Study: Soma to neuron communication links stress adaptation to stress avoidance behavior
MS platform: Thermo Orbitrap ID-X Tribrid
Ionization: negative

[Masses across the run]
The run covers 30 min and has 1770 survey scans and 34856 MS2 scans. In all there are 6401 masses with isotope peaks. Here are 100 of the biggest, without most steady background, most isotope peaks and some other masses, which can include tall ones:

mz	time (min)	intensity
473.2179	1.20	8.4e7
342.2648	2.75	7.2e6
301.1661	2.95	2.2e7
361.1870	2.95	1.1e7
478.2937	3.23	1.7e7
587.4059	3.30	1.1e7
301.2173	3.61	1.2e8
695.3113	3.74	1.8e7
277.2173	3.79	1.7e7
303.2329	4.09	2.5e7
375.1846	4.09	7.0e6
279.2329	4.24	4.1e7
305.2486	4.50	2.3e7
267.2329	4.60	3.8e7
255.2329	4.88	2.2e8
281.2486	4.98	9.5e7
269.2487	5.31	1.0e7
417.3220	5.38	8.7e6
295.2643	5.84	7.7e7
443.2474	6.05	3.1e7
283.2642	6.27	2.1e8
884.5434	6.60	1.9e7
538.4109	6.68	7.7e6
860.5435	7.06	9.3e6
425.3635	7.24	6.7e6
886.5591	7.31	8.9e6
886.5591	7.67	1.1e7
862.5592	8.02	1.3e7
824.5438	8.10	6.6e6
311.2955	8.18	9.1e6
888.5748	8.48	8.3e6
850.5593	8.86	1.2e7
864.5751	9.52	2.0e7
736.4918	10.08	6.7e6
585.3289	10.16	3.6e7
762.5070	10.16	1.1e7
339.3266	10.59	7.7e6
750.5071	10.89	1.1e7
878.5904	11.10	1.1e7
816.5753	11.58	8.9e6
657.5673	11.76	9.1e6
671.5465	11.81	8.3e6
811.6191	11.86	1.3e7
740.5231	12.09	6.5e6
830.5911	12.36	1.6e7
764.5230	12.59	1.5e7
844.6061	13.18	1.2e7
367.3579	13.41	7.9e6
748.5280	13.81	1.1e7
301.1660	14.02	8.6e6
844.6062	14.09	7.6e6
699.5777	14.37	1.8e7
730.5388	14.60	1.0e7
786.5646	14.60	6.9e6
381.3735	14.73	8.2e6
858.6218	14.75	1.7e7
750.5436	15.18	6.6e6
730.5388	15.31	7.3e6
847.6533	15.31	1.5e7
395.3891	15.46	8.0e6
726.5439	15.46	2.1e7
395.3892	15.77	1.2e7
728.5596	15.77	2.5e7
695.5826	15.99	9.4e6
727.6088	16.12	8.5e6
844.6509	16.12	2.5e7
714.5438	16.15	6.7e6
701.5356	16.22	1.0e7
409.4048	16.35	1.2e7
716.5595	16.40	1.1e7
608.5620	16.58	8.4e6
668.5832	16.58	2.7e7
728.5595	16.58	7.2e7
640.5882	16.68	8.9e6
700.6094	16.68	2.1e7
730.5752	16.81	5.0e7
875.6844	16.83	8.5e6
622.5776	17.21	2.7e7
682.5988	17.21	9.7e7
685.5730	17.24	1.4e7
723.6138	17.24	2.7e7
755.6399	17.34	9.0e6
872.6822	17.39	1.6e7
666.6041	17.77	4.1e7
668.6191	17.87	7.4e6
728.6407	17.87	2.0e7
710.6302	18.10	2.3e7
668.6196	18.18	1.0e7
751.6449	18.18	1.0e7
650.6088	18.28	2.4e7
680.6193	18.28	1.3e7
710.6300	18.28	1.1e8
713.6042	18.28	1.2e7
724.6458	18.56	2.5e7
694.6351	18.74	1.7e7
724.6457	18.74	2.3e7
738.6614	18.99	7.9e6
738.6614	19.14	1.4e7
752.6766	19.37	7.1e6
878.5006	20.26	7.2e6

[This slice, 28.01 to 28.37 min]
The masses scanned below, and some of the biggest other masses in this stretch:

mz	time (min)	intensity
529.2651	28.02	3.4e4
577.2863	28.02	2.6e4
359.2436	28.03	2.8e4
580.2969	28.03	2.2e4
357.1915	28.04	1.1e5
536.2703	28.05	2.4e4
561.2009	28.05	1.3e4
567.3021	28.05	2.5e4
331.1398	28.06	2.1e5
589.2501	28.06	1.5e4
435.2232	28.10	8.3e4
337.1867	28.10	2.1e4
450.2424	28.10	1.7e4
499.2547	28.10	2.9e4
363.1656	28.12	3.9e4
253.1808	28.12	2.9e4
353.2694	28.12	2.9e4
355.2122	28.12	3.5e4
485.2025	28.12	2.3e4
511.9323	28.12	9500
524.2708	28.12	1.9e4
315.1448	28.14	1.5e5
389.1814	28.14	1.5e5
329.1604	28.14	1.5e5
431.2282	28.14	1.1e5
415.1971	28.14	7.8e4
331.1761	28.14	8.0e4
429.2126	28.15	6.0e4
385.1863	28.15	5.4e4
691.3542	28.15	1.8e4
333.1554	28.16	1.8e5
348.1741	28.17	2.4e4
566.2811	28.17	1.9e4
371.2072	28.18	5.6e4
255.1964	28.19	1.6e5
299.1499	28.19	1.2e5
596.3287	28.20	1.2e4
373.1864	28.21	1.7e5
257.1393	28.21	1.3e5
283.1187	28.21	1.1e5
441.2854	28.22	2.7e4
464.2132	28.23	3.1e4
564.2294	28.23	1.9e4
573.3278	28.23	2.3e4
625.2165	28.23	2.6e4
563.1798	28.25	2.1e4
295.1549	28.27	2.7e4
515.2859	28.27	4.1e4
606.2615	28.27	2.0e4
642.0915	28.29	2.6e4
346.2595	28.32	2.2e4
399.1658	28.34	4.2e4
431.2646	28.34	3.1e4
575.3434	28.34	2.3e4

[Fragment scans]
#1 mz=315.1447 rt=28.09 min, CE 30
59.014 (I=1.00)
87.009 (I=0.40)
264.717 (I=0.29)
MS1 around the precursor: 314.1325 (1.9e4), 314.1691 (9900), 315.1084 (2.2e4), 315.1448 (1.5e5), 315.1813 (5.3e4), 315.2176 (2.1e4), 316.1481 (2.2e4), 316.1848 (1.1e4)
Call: Best ion formula, uncertain: C15H23O7-. (p = 0.84).
Assigned peaks: m/z 87.009 C3H3O3-; m/z 59.014 C2H3O2-

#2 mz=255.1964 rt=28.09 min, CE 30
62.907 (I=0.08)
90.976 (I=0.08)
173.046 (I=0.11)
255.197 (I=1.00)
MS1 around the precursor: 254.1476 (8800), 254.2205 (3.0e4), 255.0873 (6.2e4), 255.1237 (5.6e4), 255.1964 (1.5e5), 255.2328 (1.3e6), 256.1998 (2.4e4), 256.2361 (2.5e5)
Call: Best ion formula, uncertain: C15H27O3-. The spectrum may be mixed.

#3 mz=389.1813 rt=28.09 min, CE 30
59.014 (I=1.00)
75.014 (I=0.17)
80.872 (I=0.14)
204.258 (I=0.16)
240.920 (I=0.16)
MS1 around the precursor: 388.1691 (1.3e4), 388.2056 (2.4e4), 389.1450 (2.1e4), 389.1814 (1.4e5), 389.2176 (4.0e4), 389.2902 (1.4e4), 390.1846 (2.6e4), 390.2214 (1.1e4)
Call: Best ion formula, uncertain: C18H29O9-. (p = 0.89).
Assigned peaks: m/z 59.014 C2H3O2-

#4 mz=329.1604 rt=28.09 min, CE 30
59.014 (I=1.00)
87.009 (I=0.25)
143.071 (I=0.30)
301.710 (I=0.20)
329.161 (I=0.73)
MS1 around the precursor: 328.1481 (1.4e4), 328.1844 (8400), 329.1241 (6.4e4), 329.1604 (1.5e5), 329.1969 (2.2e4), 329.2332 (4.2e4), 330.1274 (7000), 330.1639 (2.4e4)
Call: The ion is C16H25O7-. A better scan would help confirm this. (p = 0.92).
Assigned peaks: m/z 329.161 C16H25O7- (precursor); m/z 143.071 C7H11O3-; m/z 87.009 C3H3O3-; m/z 59.014 C2H3O2-

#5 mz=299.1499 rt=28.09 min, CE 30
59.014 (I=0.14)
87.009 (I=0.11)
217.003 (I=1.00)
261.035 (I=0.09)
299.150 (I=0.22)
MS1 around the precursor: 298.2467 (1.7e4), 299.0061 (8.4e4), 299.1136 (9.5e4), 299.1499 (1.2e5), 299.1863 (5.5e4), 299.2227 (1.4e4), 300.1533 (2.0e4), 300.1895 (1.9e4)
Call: Best ion formula, uncertain: C15H23O6-. This ion alone may not settle the call. Much of the strong signal is not assigned to this ion. The spectrum may be mixed.

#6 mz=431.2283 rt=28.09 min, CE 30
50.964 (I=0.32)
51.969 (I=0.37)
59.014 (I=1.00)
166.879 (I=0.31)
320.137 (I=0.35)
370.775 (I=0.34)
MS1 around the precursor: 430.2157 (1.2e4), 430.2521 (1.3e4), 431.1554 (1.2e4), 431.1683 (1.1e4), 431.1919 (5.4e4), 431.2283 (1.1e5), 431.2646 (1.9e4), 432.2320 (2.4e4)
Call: The ion is C21H35O9-. A better scan would help confirm this. Much of the strong signal is not assigned to this ion.

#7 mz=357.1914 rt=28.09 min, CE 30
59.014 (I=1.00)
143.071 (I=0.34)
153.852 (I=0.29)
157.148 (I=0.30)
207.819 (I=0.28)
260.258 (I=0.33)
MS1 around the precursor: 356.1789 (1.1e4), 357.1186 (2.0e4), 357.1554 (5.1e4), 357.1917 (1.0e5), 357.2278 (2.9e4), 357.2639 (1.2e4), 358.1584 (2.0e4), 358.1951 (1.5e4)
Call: Best ion formula, uncertain: C18H29O7-. (p = 0.65) The spectrum may be mixed.
Assigned peaks: m/z 143.071 C7H11O3-; m/z 59.014 C2H3O2-

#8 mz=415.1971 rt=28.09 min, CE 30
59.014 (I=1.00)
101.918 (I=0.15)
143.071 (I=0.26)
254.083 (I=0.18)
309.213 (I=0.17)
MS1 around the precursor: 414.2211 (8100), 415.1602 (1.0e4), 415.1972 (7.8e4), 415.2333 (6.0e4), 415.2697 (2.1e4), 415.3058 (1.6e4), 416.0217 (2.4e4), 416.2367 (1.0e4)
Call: Best ion formula, uncertain: C20H31O9-. A better scan would help confirm this. (p = 0.83) The spectrum may be mixed.
Assigned peaks: m/z 143.071 C7H11O3-; m/z 59.014 C2H3O2-

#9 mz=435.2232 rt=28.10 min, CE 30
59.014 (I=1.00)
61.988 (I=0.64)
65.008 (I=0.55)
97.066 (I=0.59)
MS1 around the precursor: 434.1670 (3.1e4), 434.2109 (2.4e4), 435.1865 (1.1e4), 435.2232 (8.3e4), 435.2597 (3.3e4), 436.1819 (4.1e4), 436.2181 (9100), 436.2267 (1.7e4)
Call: Best ion formula, uncertain: C20H35O10-. (p = 0.72).
Assigned peaks: m/z 97.066 C6H9O-; m/z 59.014 C2H3O2-

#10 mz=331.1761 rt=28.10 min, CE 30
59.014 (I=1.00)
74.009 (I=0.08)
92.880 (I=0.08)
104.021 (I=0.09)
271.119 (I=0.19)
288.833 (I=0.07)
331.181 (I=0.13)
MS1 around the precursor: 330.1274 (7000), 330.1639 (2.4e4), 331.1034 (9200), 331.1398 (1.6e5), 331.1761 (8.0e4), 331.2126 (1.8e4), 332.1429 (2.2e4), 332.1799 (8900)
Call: The ion is C16H27O7-. A better scan would help confirm this. (p = 0.96) The spectrum may be mixed.
Assigned peaks: m/z 271.119 C13H19O6- (C3H8O lost); m/z 59.014 C2H3O2-

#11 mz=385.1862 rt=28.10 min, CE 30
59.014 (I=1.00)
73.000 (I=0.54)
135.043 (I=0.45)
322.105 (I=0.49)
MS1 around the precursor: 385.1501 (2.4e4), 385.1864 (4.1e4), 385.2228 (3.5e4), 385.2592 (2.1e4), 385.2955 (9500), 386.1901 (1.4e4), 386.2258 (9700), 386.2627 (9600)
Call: Best ion formula, uncertain: C19H29O8-. The spectrum may be mixed.

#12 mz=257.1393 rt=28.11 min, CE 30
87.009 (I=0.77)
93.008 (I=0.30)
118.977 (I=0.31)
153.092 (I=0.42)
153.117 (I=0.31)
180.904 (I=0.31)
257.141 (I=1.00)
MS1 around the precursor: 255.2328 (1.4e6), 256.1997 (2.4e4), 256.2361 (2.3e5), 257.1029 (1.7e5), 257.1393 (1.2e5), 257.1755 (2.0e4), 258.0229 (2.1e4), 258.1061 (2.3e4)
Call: Best ion formula, uncertain: C13H21O5-. A better scan would help confirm this. The spectrum may be mixed.

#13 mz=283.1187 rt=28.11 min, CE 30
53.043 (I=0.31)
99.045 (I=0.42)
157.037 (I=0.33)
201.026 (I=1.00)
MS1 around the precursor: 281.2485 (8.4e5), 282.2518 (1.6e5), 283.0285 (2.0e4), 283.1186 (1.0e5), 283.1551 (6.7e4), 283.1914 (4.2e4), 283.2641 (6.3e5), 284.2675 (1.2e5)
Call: Best ion formula, uncertain: C14H19O6-. A better scan would help confirm this. The spectrum may be mixed.

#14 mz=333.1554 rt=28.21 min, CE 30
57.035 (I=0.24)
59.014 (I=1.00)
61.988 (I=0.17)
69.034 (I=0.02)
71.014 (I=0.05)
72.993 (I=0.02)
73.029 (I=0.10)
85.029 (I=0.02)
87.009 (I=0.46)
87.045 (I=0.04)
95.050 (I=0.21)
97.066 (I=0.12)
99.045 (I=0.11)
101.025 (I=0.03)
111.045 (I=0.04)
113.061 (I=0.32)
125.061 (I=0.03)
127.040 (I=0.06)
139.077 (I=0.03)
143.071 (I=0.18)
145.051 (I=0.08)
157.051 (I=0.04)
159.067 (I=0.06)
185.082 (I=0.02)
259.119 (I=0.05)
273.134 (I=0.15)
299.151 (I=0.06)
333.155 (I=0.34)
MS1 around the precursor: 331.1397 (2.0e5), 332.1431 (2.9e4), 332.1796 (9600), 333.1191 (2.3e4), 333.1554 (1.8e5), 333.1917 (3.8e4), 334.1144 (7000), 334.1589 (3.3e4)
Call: The ion is C15H25O8-. (p = 0.93).
Assigned peaks: m/z 333.155 C15H25O8- (precursor); m/z 273.134 C13H21O6- (C2H4O2 lost); m/z 259.119 C12H19O6- (C3H6O2 lost); m/z 159.067 C7H11O4-; m/z 157.051 C7H9O4-; m/z 145.051 C6H9O4-; m/z 143.071 C7H11O3-; m/z 127.040 C6H7O3-; m/z 113.061 C6H9O2-; m/z 99.045 C5H7O2-; m/z 97.066 C6H9O-; m/z 95.050 C6H7O-; m/z 87.045 C4H7O2-; m/z 87.009 C3H3O3-; m/z 73.029 C3H5O2-; m/z 71.014 C3H3O2-; m/z 59.014 C2H3O2-; m/z 57.035 C3H5O-

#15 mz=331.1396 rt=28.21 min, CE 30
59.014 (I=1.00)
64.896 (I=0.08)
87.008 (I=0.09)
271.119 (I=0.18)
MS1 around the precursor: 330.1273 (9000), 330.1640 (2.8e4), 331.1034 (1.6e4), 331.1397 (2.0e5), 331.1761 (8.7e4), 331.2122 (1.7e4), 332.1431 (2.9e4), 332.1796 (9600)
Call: The ion is C15H23O8-. (p = 0.99).
Assigned peaks: m/z 271.119 C13H19O6- (C2H4O2 lost); m/z 87.008 C3H3O3-; m/z 59.014 C2H3O2-

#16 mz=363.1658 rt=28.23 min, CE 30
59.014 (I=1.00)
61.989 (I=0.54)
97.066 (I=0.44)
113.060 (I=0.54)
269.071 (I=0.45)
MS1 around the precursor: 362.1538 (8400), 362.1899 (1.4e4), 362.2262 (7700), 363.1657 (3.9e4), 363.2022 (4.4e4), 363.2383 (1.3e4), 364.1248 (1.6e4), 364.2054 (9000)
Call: The ion is C16H27O9-. (p = 0.91).
Assigned peaks: m/z 113.060 C6H9O2-; m/z 97.066 C6H9O-; m/z 59.014 C2H3O2-

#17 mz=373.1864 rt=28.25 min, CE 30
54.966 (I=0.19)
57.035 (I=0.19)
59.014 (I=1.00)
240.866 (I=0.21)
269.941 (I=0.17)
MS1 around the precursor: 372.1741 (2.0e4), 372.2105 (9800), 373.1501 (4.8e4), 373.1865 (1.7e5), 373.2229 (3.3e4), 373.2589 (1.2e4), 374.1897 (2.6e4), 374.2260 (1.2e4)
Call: The ion is C18H29O8-. (p = 0.93).
Assigned peaks: m/z 59.014 C2H3O2-; m/z 57.035 C3H5O-

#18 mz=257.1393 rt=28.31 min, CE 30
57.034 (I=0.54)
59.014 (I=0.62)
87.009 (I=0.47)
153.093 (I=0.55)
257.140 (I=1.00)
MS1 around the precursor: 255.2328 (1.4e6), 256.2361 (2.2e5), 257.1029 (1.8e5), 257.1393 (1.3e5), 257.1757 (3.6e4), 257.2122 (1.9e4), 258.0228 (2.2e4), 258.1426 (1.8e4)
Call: The ion is C13H21O5-. (p = 0.99).
Assigned peaks: m/z 257.140 C13H21O5- (precursor); m/z 153.093 C9H13O2-; m/z 87.009 C3H3O3-; m/z 59.014 C2H3O2-; m/z 57.034 C3H5O-

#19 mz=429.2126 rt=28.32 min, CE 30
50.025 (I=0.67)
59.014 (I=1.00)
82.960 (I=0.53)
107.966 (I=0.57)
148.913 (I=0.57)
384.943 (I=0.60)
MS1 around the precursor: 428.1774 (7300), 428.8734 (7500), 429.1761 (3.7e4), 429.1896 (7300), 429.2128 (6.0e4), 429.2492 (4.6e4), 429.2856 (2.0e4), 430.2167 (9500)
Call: Best ion formula, uncertain: C21H33O9-. A better scan would help confirm this. Much of the strong signal is not assigned to this ion. The spectrum may be mixed.

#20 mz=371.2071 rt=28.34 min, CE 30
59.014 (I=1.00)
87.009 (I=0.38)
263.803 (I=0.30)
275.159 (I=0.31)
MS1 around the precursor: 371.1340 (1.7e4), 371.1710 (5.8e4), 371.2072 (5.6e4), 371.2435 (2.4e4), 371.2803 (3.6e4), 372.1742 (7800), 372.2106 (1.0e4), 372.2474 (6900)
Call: The ion is C19H31O7-. (p = 0.94).
Assigned peaks: m/z 87.009 C3H3O3-; m/z 59.014 C2H3O2-

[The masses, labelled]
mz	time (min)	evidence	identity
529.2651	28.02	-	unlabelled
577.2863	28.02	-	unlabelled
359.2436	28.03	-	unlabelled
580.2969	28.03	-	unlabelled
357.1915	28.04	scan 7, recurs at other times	tentatively C18H29O7- (the spectrum may be mixed) (perhaps background, or a peak's tail)
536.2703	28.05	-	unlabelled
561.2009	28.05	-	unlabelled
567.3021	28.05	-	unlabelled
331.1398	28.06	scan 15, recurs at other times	C15H23O8- (perhaps background, or a peak's tail)
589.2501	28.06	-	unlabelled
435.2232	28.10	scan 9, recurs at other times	tentatively C20H35O10- (perhaps background, or a peak's tail)
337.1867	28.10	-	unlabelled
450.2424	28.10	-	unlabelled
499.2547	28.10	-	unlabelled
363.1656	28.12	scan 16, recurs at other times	C16H27O9- (perhaps background, or a peak's tail)
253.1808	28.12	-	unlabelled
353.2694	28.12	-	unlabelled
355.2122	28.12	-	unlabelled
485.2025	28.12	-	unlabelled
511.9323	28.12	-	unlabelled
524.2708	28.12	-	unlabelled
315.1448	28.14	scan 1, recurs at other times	tentatively C15H23O7- (perhaps background, or a peak's tail)
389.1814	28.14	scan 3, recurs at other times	tentatively C18H29O9- (perhaps background, or a peak's tail)
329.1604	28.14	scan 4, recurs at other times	probably C16H25O7- (perhaps background, or a peak's tail)
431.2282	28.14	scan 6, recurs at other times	probably C21H35O9- (the spectrum may be mixed) (perhaps background, or a peak's tail)
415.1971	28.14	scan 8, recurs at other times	tentatively C20H31O9- (the spectrum may be mixed) (perhaps background, or a peak's tail)
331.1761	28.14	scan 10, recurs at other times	probably C16H27O7- (the spectrum may be mixed) (perhaps background, or a peak's tail)
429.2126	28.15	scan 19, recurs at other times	tentatively C21H33O9- (the spectrum may be mixed) (perhaps background, or a peak's tail)
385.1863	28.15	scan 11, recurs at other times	tentatively C19H29O8- (the spectrum may be mixed) (perhaps background, or a peak's tail)
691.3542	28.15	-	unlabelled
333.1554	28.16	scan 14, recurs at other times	C15H25O8- (perhaps background, or a peak's tail)
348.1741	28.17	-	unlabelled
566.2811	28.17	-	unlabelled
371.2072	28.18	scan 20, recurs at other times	C19H31O7- (perhaps background, or a peak's tail)
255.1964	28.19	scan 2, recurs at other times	tentatively C15H27O3- (the spectrum may be mixed) (perhaps background, or a peak's tail)
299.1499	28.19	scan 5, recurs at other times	tentatively C15H23O6- (the spectrum may be mixed) (perhaps background, or a peak's tail)
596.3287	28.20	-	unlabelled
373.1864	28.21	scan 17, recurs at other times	C18H29O8- (perhaps background, or a peak's tail)
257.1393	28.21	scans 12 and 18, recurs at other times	tentatively C13H21O5- (the spectrum may be mixed) (perhaps background, or a peak's tail)
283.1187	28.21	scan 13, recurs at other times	tentatively C14H19O6- (the spectrum may be mixed) (perhaps background, or a peak's tail)
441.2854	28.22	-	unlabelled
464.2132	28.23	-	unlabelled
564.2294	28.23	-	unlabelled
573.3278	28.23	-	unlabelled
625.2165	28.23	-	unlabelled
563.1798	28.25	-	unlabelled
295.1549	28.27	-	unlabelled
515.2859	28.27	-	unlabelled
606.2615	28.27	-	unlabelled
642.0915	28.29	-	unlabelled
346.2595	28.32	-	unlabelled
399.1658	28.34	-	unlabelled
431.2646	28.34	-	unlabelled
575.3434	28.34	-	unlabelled